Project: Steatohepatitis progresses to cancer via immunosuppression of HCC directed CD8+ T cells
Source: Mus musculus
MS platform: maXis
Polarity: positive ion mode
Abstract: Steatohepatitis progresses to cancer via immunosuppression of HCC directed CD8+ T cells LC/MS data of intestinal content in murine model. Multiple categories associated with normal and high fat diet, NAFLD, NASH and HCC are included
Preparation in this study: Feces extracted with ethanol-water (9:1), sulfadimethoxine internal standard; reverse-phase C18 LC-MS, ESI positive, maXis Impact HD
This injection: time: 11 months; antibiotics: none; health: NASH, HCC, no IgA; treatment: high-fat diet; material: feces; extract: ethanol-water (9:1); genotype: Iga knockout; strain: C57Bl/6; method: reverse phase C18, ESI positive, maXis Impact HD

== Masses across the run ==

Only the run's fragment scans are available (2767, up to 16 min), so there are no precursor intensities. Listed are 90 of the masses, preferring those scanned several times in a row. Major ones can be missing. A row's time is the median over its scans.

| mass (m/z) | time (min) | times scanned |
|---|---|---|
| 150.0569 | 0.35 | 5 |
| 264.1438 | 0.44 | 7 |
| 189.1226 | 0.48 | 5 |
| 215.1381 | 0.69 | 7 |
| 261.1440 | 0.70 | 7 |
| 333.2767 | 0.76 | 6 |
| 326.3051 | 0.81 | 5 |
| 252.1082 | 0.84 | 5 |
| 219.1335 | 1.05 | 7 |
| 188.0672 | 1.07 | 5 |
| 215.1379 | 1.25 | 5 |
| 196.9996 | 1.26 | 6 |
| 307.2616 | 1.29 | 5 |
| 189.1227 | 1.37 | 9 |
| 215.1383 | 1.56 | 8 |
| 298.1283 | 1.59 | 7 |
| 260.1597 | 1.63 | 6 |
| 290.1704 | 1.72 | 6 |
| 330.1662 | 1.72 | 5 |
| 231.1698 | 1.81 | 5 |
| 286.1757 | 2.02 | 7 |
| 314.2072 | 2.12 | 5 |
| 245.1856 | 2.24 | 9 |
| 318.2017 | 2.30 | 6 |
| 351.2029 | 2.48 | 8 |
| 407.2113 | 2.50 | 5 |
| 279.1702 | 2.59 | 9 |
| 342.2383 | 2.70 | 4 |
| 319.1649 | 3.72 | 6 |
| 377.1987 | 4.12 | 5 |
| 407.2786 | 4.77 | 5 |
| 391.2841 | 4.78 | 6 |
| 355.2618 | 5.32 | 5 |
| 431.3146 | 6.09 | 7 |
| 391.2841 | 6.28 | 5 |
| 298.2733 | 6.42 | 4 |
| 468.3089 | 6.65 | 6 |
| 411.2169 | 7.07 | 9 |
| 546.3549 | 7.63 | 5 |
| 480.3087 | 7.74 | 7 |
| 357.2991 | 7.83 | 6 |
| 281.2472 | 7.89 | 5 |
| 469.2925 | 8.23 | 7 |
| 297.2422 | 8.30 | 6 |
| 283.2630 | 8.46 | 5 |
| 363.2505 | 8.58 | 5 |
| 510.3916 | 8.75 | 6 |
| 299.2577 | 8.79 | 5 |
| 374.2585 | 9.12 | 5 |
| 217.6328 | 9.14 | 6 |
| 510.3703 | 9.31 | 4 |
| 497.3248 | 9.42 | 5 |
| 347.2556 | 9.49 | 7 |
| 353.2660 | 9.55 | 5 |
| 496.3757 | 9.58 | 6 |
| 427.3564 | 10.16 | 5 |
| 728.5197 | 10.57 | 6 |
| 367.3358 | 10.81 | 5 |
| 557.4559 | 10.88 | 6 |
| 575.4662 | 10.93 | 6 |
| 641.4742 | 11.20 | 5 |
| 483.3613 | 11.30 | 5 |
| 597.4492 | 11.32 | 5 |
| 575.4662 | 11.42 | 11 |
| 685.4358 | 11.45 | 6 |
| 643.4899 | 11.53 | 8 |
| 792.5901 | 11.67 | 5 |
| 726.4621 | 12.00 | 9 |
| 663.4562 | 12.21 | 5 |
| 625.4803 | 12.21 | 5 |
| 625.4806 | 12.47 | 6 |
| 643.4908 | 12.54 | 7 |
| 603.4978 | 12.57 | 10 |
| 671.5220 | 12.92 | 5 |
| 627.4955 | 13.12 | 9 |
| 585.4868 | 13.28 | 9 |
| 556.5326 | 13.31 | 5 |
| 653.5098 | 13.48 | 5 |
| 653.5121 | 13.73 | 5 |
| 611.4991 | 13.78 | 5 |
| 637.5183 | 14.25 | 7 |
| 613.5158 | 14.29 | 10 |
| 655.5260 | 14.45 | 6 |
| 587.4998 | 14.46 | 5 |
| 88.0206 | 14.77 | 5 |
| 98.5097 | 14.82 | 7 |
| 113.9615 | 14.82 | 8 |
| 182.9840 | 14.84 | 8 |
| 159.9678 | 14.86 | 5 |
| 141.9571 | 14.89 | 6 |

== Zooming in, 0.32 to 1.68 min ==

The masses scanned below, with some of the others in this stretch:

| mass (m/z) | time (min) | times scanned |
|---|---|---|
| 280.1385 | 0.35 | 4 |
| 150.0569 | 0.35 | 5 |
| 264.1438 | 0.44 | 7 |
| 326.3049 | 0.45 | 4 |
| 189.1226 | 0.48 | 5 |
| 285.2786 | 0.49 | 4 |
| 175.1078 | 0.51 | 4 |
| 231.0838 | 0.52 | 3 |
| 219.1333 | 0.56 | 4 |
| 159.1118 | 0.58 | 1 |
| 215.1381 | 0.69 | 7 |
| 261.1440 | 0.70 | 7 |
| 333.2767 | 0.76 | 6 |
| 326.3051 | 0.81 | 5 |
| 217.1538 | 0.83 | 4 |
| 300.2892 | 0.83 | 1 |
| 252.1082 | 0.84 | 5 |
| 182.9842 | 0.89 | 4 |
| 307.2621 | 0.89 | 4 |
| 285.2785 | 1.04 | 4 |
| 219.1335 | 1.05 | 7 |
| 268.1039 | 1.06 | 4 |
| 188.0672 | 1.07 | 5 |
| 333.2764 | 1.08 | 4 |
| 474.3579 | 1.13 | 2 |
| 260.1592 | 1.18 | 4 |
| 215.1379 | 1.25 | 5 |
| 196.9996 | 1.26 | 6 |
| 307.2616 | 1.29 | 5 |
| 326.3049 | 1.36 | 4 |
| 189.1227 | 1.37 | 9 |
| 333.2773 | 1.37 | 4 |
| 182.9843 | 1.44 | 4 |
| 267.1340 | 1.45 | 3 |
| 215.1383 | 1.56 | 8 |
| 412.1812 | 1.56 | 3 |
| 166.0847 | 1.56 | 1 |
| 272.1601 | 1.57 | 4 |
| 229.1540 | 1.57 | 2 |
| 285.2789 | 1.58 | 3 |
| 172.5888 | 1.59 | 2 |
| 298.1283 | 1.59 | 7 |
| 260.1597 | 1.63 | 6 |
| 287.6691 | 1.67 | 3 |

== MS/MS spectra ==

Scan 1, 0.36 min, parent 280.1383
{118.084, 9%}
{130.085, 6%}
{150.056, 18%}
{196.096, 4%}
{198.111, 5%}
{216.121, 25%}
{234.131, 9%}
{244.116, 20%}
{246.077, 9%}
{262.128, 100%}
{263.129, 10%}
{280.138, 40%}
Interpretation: Likely formula C11H21NO7 ([M+H]+, ion C11H22NO7+). Likely class: Carboxylic acids and derivatives.
Peak formulas, by exact mass:
130.085: C6H12NO2+
196.096: C10H14NO3+
198.111: C10H16NO3+
216.121: C10H18NO4+ (loss of CH2O2 + H2O)
234.131: C10H20NO5+ (loss of CH2O2)
244.116: C11H18NO5+ (loss of 2 H2O)
262.128: C11H20NO6+ (loss of H2O)
280.138: C11H22NO7+ (precursor)
Possible structures for C11H21NO7 [M+H]+ (probability):
N-(1-Deoxy-1-fructosyl)valine, CC(C)C(NCC1(O)OC(CO)C(O)C1O)C(=O)O, p=0.23
CC(C)C(NCC(=O)C(O)C(O)C(O)CO)C(=O)O, p=0.12
N-(1-deoxy-fructopyranos-1-yl)-valine betaine, CC(C)C(NCC1(O)OCC(O)C(O)C1O)C(=O)O, p=0.09
CC(C)C(NC(C=O)C(O)C(O)C(O)CO)C(=O)O, p=0.07
not listed, p=0.49

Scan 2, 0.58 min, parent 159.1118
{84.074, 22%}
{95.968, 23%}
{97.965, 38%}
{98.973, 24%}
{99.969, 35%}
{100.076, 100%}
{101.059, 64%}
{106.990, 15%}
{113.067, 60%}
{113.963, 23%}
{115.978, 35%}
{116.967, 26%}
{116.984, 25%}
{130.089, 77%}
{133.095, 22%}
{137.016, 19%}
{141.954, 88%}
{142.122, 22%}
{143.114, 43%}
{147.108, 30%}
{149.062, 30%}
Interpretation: Best ion formula, uncertain: C7H15N2O2+. This scan alone may not settle the call. Much of the strong signal is not assigned to this ion.

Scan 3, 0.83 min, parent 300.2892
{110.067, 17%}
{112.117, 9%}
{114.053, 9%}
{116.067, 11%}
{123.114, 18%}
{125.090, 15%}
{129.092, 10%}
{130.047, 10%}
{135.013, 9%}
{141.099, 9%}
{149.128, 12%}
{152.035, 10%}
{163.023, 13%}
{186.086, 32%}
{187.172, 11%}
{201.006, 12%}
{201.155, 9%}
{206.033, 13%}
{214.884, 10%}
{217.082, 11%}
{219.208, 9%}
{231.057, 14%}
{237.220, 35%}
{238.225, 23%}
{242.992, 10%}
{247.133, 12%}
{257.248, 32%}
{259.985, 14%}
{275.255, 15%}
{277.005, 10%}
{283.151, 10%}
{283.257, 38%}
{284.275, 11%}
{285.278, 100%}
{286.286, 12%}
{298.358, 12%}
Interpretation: Ion formula C18H38NO2+; adduct and structure open. Much of the strong signal is not assigned to this ion.

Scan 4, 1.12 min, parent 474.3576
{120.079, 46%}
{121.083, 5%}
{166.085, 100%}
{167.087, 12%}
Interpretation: Ion formula C29H48NO4+; adduct and structure open. Likely class: Carboxylic acids and derivatives.
Peak formulas, by exact mass:
120.079: C8H10N+
166.085: C9H12NO2+

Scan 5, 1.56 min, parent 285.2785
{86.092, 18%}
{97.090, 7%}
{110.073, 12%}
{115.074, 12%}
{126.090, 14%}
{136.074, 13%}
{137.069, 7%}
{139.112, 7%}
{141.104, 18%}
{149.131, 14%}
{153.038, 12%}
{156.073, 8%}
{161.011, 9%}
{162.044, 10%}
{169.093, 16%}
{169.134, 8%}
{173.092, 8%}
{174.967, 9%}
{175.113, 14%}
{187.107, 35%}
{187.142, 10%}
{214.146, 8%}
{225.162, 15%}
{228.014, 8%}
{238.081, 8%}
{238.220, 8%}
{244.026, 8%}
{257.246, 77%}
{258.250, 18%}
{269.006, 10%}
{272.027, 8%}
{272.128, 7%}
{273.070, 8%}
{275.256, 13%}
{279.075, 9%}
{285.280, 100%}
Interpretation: Mass differences fit C2H4 to 257.246. No confident formula. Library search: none.

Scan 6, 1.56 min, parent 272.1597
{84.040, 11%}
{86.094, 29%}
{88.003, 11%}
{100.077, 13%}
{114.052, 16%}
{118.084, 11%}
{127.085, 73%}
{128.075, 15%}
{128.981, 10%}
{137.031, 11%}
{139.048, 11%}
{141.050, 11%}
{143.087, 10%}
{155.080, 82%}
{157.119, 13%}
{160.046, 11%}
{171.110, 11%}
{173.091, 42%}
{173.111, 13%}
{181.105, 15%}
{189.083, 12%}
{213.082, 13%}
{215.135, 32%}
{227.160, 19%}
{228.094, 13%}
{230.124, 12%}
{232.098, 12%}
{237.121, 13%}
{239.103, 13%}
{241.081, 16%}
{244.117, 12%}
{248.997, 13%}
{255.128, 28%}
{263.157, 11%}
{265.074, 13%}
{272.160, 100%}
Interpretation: Likely formula C12H21N3O4 ([M+H]+, ion C12H22N3O4+).

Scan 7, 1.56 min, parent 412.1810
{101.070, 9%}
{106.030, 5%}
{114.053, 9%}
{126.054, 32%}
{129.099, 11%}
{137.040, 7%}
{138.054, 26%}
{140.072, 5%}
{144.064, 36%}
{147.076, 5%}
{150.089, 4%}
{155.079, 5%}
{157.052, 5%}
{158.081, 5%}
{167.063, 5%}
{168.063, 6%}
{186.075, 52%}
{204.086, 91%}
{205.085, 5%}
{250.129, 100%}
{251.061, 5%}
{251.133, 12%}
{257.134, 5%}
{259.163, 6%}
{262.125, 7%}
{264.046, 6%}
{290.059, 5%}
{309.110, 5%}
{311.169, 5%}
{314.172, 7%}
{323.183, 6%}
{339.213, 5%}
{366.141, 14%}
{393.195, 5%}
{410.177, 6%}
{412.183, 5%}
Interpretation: Likely formula C16H29NO11 ([M+H]+, ion C16H30NO11+). Likely class: Organooxygen compounds.
Peak formulas, by exact mass:
126.054: C6H8NO2+
138.054: C7H8NO2+
144.064: C6H10NO3+
158.081: C7H12NO3+
186.075: C8H12NO4+
204.086: C8H14NO5+
205.085: C12H13O3+
250.129: C10H20NO6+
311.169: C13H27O8+
Possible structures for C16H29NO11 [M+H]+ (probability):
CCOC1OC(CO)C(O)C(OC2OC(CO)C(O)C(O)C2O)C1NC(C)=O (in silico), p=0.16
CCOC1OC(CO)C(O)C(OC2OC(CO)C(O)C(O)C2NC(C)=O)C1O, p=0.03
not listed, p=0.81

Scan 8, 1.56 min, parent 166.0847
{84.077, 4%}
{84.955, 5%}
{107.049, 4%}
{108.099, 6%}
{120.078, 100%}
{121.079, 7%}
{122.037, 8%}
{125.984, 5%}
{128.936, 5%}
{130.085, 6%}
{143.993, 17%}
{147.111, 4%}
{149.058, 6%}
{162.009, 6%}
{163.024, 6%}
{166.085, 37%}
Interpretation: Best ion formula, uncertain: C9H12NO2+. This scan alone may not settle the call.

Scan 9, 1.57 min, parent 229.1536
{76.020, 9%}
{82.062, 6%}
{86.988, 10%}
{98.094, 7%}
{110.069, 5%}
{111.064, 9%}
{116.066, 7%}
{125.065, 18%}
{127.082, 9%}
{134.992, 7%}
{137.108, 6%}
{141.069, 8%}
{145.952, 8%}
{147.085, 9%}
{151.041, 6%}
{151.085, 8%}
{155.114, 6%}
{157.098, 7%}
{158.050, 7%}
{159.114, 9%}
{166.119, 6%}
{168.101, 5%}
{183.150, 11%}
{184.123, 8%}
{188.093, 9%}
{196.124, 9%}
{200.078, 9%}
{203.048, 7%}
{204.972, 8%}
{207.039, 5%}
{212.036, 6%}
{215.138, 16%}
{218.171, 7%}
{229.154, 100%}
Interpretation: Best ion formula, uncertain: C11H21N2O3+. This scan alone may not settle the call.

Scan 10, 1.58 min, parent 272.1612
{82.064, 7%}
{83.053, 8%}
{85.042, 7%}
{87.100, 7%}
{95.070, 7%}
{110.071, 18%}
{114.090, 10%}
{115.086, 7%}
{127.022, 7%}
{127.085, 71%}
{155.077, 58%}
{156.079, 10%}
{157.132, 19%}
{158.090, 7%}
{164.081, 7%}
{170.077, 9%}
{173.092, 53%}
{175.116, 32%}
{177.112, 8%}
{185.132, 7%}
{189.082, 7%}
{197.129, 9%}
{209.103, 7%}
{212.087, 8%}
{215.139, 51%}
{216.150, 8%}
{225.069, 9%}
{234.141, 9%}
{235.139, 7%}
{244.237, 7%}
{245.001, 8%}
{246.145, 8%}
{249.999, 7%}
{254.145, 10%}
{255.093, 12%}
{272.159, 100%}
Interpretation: Likely formula C12H21N3O4 ([M+H]+, ion C12H22N3O4+). This scan alone may not settle the call.
Peak formulas, by exact mass:
82.064: C5H8N+
110.071: C5H8N3+
114.090: C6H12NO+
115.086: C5H11N2O+
127.085: C6H11N2O+
157.132: C8H17N2O+
158.090: C6H12N3O2+
164.081: C10H12O2+•
173.092: C7H13N2O3+ (loss of C5H9NO)
177.112: C8H17O4+ (loss of C4H5N3)
215.139: C10H19N2O3+ (loss of C2H3NO)
246.145: C10H20N3O4+ (loss of C2H2)
272.159: C12H22N3O4+ (precursor)
Possible structures for C12H21N3O4 [M+H]+ (probability):
CC1OC(=O)C(C(C)C)NC(=O)C(CCN)NC1=O (in silico), p=0.06
CC(C)C1OC(=O)C(CCN)N(C)C(=O)CNC1=O (in silico), p=0.04
Gly-Pro-Val, CC(C)C(NC(=O)C1CCCN1C(=O)CN)C(=O)O, p=0.04
not listed, p=0.86

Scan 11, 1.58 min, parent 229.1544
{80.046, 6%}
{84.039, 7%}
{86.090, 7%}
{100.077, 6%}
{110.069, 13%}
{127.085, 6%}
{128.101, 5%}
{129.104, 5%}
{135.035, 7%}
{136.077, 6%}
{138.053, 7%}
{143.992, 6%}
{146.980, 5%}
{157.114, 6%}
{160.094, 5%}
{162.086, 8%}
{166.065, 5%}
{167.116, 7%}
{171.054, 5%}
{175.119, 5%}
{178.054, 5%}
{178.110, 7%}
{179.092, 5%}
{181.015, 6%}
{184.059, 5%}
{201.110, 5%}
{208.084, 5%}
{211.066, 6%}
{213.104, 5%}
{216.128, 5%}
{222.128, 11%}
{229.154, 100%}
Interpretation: Best ion formula, uncertain: C11H21N2O3+. This scan alone may not settle the call.

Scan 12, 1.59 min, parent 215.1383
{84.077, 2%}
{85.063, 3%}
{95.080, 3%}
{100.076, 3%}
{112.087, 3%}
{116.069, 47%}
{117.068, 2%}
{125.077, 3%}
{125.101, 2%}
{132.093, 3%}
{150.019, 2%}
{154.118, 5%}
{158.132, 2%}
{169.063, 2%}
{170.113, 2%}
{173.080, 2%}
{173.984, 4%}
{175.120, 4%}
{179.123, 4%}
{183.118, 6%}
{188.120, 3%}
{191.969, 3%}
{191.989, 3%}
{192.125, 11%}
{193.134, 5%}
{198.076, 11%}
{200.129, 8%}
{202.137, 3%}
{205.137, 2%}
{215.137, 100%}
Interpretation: Likely formula C10H18N2O3 ([M+H]+, ion C10H19N2O3+). This scan alone may not settle the call.
Peak formulas, by exact mass:
85.063: C5H9O+
100.076: C5H10NO+
116.069: C5H10NO2+ (loss of C5H9NO)
215.137: C10H19N2O3+ (precursor)

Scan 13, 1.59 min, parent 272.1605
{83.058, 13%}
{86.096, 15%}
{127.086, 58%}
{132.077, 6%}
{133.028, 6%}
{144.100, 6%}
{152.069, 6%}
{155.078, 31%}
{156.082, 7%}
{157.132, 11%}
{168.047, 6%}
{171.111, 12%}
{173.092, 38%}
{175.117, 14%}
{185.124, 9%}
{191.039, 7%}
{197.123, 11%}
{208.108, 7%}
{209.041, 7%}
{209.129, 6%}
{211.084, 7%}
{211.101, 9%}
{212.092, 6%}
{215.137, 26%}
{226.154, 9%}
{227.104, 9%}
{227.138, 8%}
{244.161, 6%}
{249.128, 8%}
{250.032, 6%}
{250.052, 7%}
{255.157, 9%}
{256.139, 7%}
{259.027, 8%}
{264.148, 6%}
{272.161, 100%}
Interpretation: Best ion formula, uncertain: C12H22N3O4+.
Peak formulas, by exact mass:
86.096: C5H12N+
127.086: C6H11N2O+
133.028: C8H5O2+
152.069: C8H10NO2+
157.132: C8H17N2O+
171.111: C8H15N2O2+
173.092: C10H11N3+•
208.108: C10H14N3O2+
209.129: C11H17N2O2+ (loss of CH5NO2)
215.137: C10H19N2O3+ (loss of C2H3NO)
226.154: C11H20N3O2+ (loss of CH2O2)
227.138: C11H19N2O3+ (loss of CH3NO)
255.157: C12H21N3O3+•
256.139: C12H20N2O4+•
272.161: C12H22N3O4+ (precursor)

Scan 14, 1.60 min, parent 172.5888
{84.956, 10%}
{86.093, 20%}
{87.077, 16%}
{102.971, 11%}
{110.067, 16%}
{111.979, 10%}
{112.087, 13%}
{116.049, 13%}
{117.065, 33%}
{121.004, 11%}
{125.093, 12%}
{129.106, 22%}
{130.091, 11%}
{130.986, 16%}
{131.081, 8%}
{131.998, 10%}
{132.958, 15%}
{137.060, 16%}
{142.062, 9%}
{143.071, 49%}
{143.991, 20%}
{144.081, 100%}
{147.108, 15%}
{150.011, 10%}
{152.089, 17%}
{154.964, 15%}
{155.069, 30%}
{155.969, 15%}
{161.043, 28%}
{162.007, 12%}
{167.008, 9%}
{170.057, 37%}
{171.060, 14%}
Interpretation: No confident formula. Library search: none.

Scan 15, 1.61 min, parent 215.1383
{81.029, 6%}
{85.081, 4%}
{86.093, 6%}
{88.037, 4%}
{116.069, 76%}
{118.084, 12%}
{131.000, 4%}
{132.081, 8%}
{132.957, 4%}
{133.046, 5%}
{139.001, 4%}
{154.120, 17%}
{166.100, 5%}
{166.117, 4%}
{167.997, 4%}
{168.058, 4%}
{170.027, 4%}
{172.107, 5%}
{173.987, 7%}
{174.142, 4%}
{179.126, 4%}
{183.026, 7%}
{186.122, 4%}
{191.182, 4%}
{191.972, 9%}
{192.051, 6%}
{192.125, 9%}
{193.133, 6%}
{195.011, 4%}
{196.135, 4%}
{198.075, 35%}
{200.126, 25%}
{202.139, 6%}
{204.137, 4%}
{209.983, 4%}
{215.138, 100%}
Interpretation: Likely formula C10H18N2O3 ([M+H]+, ion C10H19N2O3+).

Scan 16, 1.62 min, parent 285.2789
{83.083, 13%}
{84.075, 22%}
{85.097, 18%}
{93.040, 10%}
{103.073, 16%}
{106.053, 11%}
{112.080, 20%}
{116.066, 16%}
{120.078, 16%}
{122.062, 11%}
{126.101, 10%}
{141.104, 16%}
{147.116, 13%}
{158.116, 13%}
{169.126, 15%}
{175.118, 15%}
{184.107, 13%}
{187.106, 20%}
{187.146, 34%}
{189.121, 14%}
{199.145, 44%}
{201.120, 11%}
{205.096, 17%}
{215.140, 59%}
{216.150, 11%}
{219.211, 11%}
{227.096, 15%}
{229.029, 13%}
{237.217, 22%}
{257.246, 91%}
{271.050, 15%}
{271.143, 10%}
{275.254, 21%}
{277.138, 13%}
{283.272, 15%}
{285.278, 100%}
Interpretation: Tentatively ethyl hexadecanoate, CCCCCCCCCCCCCCCC(=O)OCC or a related isomer (C18H36O2, [M+H]+). Much of the strong signal is not assigned to this ion.

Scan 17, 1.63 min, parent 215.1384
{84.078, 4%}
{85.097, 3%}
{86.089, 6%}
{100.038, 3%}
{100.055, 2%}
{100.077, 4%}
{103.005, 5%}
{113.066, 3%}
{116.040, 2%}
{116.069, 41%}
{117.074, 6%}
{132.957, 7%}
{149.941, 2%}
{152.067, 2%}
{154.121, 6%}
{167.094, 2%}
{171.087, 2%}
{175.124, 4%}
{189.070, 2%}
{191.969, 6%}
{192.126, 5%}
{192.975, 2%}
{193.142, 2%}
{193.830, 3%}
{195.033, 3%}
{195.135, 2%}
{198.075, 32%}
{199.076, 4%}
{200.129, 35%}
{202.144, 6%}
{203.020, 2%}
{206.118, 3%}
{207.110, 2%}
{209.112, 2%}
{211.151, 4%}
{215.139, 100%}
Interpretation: Likely formula C10H18N2O3 ([M+H]+, ion C10H19N2O3+).

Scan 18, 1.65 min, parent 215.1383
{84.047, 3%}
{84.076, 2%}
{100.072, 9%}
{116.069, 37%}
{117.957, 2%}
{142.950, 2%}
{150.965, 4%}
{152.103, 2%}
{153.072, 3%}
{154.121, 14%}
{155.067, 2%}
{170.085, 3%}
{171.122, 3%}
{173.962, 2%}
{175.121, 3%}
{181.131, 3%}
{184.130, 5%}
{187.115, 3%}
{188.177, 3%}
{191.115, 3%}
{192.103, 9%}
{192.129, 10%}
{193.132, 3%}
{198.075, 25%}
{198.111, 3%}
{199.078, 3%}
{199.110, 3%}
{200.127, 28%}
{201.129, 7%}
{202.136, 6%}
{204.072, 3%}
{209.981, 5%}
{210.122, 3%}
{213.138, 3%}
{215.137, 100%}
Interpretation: Likely formula C10H18N2O3 ([M+H]+, ion C10H19N2O3+).

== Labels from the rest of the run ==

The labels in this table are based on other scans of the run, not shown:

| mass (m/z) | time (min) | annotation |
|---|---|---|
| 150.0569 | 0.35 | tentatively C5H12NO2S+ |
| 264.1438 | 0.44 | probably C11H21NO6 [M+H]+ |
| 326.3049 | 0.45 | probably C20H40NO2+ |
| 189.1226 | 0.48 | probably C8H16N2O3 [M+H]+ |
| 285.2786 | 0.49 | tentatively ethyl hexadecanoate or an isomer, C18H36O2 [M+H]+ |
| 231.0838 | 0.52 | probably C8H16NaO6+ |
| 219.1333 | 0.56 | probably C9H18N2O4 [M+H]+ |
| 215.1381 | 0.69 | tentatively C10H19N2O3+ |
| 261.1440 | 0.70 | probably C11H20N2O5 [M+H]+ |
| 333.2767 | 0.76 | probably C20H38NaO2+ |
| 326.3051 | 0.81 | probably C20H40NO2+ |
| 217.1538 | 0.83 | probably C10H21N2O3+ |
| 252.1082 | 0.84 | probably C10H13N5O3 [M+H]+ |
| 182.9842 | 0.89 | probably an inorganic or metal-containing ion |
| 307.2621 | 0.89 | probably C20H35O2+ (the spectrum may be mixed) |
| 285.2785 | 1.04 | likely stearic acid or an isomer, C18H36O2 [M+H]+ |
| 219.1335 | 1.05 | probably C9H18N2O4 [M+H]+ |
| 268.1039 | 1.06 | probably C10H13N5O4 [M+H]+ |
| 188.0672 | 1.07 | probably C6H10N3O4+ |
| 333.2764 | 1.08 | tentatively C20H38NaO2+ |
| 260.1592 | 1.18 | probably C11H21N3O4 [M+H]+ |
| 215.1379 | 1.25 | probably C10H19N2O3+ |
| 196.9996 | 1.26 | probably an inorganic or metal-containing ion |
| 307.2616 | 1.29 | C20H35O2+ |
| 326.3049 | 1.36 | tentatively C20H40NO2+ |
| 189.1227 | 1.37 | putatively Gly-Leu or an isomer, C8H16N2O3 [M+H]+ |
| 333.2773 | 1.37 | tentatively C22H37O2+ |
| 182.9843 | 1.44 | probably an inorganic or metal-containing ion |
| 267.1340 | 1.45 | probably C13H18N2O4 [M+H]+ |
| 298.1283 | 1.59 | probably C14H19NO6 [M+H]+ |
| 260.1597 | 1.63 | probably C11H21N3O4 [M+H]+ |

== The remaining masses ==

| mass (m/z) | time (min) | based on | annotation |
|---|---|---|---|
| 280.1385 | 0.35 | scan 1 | probably C11H21NO7 [M+H]+ |
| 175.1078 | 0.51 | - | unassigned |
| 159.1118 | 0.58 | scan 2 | tentatively C7H15N2O2+ (the spectrum may be mixed) |
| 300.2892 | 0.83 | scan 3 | probably C18H38NO2+ (the spectrum may be mixed) |
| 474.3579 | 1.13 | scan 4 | C29H48NO4+ |
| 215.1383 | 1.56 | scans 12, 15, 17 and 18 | probably C10H18N2O3 [M+H]+ |
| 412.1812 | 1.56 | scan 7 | probably C16H29NO11 [M+H]+ |
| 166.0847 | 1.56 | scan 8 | tentatively C9H12NO2+ |
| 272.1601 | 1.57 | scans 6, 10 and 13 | probably C12H21N3O4 [M+H]+ |
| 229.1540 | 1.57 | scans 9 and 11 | tentatively C11H21N2O3+ |
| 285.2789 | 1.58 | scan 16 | tentatively ethyl hexadecanoate or an isomer, C18H36O2 [M+H]+ (the spectrum may be mixed) |
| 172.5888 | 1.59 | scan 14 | unassigned |
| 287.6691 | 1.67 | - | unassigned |